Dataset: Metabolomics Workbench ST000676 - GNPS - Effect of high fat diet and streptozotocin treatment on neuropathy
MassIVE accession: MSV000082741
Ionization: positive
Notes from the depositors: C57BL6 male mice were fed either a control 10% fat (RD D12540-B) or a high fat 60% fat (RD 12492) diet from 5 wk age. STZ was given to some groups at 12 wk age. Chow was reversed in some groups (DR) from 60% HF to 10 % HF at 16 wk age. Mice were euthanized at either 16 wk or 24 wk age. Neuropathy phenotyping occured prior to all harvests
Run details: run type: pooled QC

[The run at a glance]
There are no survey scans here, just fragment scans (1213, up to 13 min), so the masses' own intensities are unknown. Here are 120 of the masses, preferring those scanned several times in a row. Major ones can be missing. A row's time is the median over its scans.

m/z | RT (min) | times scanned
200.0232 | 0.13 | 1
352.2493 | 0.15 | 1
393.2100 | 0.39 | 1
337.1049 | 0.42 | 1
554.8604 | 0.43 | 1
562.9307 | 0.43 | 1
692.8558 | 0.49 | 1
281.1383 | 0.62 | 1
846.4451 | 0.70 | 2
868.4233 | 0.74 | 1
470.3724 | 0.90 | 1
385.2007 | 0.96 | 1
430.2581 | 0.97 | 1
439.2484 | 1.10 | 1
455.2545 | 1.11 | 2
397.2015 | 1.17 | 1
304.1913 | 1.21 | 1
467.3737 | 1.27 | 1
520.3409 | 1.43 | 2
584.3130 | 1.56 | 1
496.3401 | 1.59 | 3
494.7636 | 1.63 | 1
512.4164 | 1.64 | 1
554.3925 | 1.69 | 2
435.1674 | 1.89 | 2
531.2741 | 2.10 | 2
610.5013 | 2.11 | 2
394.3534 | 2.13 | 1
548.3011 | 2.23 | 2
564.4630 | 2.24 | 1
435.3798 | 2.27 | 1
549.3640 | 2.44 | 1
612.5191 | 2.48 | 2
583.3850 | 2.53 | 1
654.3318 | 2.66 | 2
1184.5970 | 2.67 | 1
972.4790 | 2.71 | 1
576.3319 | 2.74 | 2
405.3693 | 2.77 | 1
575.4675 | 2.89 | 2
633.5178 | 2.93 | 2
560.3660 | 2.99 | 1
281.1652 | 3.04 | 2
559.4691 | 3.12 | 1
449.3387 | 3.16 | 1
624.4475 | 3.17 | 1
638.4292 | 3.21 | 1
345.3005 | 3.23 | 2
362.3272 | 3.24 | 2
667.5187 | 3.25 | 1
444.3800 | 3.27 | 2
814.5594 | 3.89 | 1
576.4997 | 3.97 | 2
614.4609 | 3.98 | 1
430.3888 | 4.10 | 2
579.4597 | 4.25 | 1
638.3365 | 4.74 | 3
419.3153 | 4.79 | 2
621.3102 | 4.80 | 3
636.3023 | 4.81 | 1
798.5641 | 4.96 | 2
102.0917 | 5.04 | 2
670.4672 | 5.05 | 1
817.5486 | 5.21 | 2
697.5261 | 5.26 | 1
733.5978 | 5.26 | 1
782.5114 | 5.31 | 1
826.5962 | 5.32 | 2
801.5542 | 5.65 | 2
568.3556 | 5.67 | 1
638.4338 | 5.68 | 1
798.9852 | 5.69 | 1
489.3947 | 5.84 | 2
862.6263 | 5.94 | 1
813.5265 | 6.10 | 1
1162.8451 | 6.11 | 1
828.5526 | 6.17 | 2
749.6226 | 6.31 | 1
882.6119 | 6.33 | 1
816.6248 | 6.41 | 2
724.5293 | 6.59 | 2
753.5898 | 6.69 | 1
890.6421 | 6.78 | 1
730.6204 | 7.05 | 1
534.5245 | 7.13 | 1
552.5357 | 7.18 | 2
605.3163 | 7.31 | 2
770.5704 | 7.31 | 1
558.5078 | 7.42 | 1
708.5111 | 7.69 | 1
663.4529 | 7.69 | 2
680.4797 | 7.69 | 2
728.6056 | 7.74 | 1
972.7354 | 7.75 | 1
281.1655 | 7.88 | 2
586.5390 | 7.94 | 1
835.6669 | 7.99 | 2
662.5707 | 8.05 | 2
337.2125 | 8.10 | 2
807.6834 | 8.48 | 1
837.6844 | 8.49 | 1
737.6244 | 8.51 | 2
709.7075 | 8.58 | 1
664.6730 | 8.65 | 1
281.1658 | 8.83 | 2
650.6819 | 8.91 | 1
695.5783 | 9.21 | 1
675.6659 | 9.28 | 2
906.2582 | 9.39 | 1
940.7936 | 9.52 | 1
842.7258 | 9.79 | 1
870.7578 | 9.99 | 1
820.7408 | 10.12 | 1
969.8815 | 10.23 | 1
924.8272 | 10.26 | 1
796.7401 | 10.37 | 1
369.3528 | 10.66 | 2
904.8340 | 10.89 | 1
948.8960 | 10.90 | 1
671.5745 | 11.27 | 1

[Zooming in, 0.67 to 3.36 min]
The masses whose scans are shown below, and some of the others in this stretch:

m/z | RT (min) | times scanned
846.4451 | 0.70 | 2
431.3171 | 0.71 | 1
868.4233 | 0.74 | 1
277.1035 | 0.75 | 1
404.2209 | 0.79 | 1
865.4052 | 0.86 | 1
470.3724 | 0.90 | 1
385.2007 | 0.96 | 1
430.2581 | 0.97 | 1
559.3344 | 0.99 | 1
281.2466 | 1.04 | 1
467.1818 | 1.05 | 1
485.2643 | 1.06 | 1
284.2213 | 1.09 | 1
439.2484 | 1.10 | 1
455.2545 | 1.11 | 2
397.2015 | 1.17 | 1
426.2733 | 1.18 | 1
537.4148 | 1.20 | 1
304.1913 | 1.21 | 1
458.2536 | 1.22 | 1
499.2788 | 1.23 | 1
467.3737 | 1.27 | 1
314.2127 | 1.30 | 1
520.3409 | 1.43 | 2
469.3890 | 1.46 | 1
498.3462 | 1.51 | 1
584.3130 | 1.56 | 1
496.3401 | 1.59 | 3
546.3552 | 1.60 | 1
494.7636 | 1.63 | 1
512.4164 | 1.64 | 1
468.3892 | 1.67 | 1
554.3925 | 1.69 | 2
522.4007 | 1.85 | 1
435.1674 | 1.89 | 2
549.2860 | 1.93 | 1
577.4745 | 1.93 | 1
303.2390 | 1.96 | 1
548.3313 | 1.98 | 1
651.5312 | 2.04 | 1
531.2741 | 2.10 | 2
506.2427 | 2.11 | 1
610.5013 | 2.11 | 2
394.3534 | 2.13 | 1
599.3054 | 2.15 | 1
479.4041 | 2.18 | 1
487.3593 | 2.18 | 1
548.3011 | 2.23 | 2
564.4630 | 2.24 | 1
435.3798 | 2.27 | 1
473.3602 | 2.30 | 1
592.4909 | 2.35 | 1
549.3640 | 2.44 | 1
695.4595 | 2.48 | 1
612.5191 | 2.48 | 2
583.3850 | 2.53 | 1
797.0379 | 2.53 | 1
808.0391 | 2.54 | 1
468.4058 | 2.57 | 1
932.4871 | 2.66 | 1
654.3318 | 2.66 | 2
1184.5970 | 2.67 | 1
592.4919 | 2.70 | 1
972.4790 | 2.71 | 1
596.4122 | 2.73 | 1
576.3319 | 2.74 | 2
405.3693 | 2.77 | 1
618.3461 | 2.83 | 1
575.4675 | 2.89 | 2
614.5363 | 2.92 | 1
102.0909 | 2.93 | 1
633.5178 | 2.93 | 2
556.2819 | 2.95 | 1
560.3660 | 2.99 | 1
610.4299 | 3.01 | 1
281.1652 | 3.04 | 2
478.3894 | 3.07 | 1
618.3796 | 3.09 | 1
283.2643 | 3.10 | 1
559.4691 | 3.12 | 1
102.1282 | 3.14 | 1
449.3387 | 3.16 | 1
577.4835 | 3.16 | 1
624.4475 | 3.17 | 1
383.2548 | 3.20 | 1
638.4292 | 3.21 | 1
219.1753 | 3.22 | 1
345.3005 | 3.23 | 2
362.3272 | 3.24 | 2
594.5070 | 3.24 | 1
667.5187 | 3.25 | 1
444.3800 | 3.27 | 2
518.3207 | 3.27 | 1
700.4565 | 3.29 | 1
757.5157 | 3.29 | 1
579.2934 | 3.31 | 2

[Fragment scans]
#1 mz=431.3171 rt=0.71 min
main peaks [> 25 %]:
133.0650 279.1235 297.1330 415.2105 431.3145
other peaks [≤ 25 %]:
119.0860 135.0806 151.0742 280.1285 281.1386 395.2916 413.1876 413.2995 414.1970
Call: Ion formula probably C27H43O4+. This spectrum alone may not be enough to confirm it.

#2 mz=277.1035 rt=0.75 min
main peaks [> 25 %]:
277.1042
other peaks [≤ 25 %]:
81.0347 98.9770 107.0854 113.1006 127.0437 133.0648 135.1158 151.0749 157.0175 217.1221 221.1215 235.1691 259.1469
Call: Ion formula probably C10H17N2O7+. This spectrum alone may not be enough to confirm it.

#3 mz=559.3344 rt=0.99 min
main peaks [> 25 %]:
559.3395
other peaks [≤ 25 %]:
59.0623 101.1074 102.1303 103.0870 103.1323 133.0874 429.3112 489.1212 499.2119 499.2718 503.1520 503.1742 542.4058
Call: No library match. No formula scored well. Low-mass fragments fit 103.0870 C4H11N2O+, 101.1074 C5H13N2+.

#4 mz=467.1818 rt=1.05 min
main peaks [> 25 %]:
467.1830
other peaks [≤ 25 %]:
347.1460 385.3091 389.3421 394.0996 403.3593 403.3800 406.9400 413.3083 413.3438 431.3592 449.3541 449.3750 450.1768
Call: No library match. No formula scored well.

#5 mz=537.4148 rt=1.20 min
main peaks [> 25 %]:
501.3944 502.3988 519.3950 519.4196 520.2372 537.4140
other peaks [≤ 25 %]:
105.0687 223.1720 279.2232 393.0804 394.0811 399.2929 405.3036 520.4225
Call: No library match. No formula scored well. Neutral losses: 2 H2O to 501.3944.

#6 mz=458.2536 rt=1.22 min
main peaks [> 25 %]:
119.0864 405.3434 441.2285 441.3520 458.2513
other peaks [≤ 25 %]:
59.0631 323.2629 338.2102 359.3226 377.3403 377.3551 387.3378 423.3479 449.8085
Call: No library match. Candidate ion formulas, none certain: C26H36NO6+ 0.37. Neutral losses: NH3 to 441.2285. Low-mass fragments fit 119.0864 C9H11+.

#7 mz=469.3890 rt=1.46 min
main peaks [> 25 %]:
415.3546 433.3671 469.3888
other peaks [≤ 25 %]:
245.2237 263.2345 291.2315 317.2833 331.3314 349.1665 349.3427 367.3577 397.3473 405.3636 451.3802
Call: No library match. No formula scored well. Neutral losses: H2O to 451.3802, 2 H2O to 433.3671.

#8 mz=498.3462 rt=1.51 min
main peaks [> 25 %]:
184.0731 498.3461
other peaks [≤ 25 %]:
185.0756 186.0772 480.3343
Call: Ion formula probably C24H51NO7P+. The selected precursor is its M+2 isotope peak. (p = 0.77)

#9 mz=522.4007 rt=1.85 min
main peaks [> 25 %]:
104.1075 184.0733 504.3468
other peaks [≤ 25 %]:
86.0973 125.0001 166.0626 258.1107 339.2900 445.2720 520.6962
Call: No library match. No formula scored well. Low-mass fragments fit 104.1075 C5H14NO+, 86.0973 C5H12N+. Possible markers: 104.1075 (choline).

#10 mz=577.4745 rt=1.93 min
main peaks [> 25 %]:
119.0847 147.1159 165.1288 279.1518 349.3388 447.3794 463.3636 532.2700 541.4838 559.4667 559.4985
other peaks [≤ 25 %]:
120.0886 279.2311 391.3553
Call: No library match. No formula scored well. Low-mass fragments fit 119.0847 C9H11+.

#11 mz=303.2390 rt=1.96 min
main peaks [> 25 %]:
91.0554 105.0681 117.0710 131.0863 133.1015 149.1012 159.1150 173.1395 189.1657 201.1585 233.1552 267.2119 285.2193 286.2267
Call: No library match. No formula scored well. Low-mass fragments fit 173.1395 C7H17N4O+.

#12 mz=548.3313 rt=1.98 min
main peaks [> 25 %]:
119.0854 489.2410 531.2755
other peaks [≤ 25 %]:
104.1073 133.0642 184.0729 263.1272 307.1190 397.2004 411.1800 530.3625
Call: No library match. No formula scored well. Low-mass fragments fit 119.0854 C9H11+, 104.1073 C5H14NO+.

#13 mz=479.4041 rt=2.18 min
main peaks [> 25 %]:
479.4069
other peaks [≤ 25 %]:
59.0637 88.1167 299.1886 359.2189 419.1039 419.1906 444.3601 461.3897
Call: Ion formula probably C25H55N2O6+. Another ion of the same compound would help confirm this.

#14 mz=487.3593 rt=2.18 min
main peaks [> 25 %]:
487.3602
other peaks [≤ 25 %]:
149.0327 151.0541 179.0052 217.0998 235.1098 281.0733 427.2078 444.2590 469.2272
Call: Ion formula probably C25H52NaO7+. Another ion of the same compound would help confirm this.

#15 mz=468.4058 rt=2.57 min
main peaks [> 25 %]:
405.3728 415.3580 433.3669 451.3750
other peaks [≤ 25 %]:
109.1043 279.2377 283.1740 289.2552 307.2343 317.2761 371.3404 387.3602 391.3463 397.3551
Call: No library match. Candidate ion formulas, none certain: C28H54NO4+ 0.70. If right, neutral C28H53NO4, [M+H]+. Under C28H54NO4+: fragments: 433.3669 C28H49O3+, 415.3580 C28H47O2+, 405.3728 C27H49O2+, 387.3602 C27H47O+. Neutral losses: H2O + NH3 to 433.3669.

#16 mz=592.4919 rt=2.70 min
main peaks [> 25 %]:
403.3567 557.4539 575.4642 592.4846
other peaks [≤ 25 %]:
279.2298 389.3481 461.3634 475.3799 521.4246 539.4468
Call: C36H66NO5+; most likely C36H62O5 as [M+NH4]+. No structure assigned. (p = 0.91).
Assigned peaks:
- 403.3567 C27H47O2+
- 461.3634 C29H49O4+
- 475.3799 C30H51O4+
- 539.4468 C36H59O3+
- 557.4539 C36H61O4+
- 575.4642 C36H63O5+

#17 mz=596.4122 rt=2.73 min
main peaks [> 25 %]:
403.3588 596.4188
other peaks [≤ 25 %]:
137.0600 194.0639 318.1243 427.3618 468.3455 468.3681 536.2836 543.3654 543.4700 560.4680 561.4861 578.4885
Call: C33H58NO8+; most likely C33H54O8 as [M+NH4]+. No structure assigned. (p = 0.96).
Assigned peaks:
- 137.0600 C8H9O2+
- 403.3588 C27H47O2+
- 468.3681 C27H50NO5+
- 543.3654 C33H51O6+
- 596.4188 C33H58NO8+ precursor

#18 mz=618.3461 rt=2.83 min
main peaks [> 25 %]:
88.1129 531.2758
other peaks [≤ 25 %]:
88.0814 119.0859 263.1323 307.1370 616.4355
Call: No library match. No formula scored well. Low-mass fragments fit 119.0859 C9H11+, 88.1129 C5H14N+.

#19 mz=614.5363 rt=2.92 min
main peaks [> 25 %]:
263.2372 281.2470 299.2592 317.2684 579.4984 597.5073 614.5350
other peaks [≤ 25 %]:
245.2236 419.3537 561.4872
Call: C36H72NO6+; most likely C36H68O6 as [M+NH4]+. No structure assigned. (p = 0.90).
Assigned peaks:
- 263.2372 C18H31O+
- 281.2470 C18H33O2+
- 299.2592 C18H35O3+
- 317.2684 C18H37O4+
- 561.4872 C36H65O4+
- 579.4984 C36H67O5+
- 597.5073 C36H69O6+
- 614.5350 C36H72NO6+ precursor

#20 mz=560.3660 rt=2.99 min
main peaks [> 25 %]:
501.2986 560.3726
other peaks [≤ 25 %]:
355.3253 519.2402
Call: Ion formula probably C27H56NNaO7P+. A better scan would help confirm this. (p = 0.70).
Assigned peaks:
- 355.3253 C25H41N+•
- 501.2986 C24H47NaO7P+
- 560.3726 C27H56NNaO7P+ precursor

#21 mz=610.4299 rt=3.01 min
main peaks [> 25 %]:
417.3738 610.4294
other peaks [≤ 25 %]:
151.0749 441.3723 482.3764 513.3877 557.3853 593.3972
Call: C34H60NO8+; most likely C34H56O8 as [M+NH4]+. No structure assigned. (p = 1.00). Likely class: Prenol lipids.
Assigned peaks:
- 151.0749 C9H11O2+
- 417.3738 C28H49O2+
- 441.3723 C30H49O2+
- 482.3764 C32H50O3+•
- 557.3853 C34H53O6+
- 610.4294 C34H60NO8+ precursor
Chance of each structure for C34H56O8 [M+NH4]+:
- Cc1c(OC2OC(C(=O)O)C(O)C(O)C2O)cc2c(c1C)OC(C)(CCCC(C)CCCC(C)CCCC(C)C)CC2 (in silico): 19%
- other: 81%

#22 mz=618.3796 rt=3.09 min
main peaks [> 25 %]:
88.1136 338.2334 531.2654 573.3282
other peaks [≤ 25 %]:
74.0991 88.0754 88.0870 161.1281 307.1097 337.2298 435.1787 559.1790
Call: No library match. No formula scored well. Low-mass fragments fit 88.0870 C3H10N3+, 88.0754 C4H10NO+.

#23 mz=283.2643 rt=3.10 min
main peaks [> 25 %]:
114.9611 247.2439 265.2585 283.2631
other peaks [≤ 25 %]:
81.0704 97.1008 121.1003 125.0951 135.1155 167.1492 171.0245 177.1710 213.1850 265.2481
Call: Ion formula probably C18H35O2+.

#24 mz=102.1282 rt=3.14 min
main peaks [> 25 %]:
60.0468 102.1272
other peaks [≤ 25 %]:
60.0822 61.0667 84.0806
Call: Ion formula probably C6H16N+.

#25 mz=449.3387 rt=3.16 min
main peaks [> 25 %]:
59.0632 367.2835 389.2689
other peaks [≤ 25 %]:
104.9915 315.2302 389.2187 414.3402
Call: Ion formula C26H45N2O4+; adduct and structure open. Another ion of the same compound would help confirm this. (p = 0.94).
Assigned peaks:
- 367.2835 C22H39O4+
- 389.2689 C24H37O4+

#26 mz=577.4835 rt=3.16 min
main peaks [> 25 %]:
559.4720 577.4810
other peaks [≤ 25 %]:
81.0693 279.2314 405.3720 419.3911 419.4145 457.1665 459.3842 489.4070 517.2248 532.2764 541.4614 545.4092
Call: Ion formula probably C36H65O5+. (p = 0.56).
Assigned peaks:
- 81.0693 C6H9+
- 279.2314 C18H31O2+
- 405.3720 C27H49O2+
- 419.3911 C28H51O2+
- 459.3842 C30H51O3+
- 489.4070 C35H53O+
- 541.4614 C36H61O3+
- 559.4720 C36H63O4+
- 577.4810 C36H65O5+ precursor

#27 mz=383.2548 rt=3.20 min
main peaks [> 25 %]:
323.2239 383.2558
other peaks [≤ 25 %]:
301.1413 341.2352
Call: Ion formula probably C20H40KO4+. Another ion of the same compound would help confirm this.

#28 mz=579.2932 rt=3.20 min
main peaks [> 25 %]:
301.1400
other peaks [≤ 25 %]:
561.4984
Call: Ion formula C32H44NaO8+; adduct and structure open. A better scan would help confirm this. (p = 0.91).
Assigned peaks:
- 301.1400 C16H22NaO4+

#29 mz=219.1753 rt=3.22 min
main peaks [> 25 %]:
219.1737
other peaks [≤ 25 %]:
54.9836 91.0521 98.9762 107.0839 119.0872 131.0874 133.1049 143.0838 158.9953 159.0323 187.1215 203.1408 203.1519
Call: Ion formula C15H23O+; adduct and structure open. A better scan would help confirm this.

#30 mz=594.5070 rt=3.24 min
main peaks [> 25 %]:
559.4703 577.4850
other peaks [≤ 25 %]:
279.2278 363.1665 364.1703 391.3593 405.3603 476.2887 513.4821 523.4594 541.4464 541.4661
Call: C36H68NO5+; most likely C36H64O5 as [M+NH4]+. No structure assigned. (p = 0.83).
Assigned peaks:
- 391.3593 C26H47O2+
- 559.4703 C36H63O4+
- 577.4850 C36H65O5+

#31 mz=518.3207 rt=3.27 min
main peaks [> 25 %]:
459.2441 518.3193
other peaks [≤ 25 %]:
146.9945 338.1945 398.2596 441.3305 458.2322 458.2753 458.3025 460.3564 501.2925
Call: Ion formula C24H50NNaO7P+; adduct and structure open.

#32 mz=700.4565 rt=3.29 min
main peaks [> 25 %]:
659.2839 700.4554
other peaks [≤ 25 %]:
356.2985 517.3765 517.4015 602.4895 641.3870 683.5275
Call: Ion formula probably C35H68NNaO9P+. Another ion of the same compound would help confirm this.

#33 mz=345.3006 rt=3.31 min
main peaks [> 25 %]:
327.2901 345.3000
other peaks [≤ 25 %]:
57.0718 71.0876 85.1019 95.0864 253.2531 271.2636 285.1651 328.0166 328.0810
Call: Tentatively the lipid MG 17:0 (C20H40O4, [M+H]+). (p = 0.62).
Assigned peaks:
- 85.1019 C6H13+
- 95.0864 C7H11+
- 253.2531 C17H33O+
- 271.2636 C17H35O2+
- 327.2901 C20H39O3+
- 345.3000 C20H41O4+ precursor

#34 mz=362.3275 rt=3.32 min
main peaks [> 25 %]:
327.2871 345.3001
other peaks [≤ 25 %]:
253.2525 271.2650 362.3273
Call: Elutes with scan 33, and together they fit one molecule, C20H40O4, as [M+H]+ there and [M+NH4]+ here. So this ion is probably C20H44NO4+.

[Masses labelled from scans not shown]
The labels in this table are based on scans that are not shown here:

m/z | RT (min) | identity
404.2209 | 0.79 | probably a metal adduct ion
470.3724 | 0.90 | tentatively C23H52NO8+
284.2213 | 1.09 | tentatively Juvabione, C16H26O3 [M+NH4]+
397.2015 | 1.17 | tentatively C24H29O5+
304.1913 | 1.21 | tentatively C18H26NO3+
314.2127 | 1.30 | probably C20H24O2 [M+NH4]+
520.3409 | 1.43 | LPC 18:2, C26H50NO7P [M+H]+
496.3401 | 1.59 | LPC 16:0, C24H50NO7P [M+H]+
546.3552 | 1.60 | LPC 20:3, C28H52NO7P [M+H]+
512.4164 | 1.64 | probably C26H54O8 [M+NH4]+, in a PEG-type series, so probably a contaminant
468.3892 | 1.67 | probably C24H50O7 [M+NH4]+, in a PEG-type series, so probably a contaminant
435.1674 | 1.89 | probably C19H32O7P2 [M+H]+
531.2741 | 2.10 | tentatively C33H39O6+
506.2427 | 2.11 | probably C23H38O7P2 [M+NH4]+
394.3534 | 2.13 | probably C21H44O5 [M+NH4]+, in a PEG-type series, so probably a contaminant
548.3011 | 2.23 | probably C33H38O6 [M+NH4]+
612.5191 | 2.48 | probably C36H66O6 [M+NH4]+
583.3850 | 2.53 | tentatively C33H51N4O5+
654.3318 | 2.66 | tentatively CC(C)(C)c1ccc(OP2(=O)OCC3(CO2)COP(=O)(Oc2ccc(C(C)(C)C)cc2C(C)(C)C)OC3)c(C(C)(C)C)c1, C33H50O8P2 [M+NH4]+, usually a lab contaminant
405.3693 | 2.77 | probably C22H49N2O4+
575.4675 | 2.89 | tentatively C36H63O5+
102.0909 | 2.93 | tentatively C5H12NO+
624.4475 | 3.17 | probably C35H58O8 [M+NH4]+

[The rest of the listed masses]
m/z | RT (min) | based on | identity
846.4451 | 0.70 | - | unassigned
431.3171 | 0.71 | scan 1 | tentatively C27H43O4+
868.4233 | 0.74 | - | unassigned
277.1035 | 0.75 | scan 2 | tentatively C10H17N2O7+
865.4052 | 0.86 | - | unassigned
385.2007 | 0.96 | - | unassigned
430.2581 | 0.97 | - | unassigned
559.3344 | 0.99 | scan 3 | unassigned
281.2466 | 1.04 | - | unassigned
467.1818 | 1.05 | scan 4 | unassigned
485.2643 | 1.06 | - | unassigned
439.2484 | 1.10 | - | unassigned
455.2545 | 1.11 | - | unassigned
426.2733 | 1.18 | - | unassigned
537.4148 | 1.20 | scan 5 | unassigned
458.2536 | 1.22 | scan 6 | unassigned
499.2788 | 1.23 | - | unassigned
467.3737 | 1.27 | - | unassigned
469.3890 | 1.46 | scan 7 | unassigned
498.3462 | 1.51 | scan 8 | perhaps an isotope peak of C24H51NO7P+
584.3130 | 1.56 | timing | probably [M+K]+ of the molecule that gives 546.3552 (LPC 20:3)
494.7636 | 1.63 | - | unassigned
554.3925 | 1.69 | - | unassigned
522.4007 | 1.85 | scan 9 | unassigned
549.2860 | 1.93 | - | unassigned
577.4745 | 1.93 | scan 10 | unassigned
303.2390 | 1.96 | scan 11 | unassigned
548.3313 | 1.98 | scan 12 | unassigned
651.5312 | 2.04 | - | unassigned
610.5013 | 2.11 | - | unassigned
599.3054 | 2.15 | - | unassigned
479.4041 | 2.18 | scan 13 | tentatively C25H55N2O6+
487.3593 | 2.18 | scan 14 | tentatively C25H52NaO7+
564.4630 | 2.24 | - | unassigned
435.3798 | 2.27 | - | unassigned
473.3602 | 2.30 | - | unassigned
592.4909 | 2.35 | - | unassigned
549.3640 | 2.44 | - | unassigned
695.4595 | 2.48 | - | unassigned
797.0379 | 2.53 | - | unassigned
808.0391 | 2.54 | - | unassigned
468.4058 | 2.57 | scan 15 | unassigned
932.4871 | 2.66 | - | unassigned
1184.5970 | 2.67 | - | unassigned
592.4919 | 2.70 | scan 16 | probably C36H62O5 [M+NH4]+
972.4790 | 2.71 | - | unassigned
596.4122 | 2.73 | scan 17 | probably C33H54O8 [M+NH4]+
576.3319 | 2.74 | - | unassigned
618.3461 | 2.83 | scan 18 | unassigned
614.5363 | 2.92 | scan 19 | probably C36H68O6 [M+NH4]+
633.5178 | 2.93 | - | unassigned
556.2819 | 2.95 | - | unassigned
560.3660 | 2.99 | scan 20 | tentatively C27H56NNaO7P+
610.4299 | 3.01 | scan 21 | probably C34H56O8 [M+NH4]+
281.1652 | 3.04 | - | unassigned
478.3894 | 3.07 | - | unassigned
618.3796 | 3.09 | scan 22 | unassigned
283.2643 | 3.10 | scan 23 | tentatively C18H35O2+
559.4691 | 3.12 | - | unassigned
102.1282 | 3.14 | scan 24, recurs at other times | tentatively C6H16N+ (perhaps background, or a peak's tail)
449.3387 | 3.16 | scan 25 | probably C26H45N2O4+
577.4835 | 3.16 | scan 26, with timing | probably [M+H]+ of the molecule that gives 594.5070 (C36H64O5)
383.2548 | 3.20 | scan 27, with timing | probably [M+K]+ of the molecule that gives 345.3005 (tentatively MG 17:0)
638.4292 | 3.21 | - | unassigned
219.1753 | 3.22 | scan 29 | probably C15H23O+
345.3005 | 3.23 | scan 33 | tentatively MG 17:0, C20H40O4 [M+H]+
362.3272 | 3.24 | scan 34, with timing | probably [M+NH4]+ of the molecule that gives 345.3005 (tentatively MG 17:0)
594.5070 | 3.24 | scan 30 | probably C36H64O5 [M+NH4]+
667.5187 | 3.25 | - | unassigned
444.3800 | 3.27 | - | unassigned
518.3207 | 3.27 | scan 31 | probably C24H50NNaO7P+
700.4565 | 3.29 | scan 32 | tentatively C35H68NNaO9P+
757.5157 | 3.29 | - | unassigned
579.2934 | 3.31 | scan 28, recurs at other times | probably C32H44NaO8+ (perhaps background, or a peak's tail)

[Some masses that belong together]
- At 1.60 min, 2 masses probably come from one molecule, LPC 20:3 (C28H52NO7P): 546.3552 [M+H]+ and 584.3130 [M+K]+.
- At 3.23 min, 3 masses probably come from one molecule, tentatively MG 17:0 (C20H40O4): 345.3005 [M+H]+, 362.3272 [M+NH4]+ and 383.2548 [M+K]+.
- At 3.24 min, 2 masses probably come from one molecule, C36H64O5: 594.5070 [M+NH4]+ and 577.4835 [M+H]+.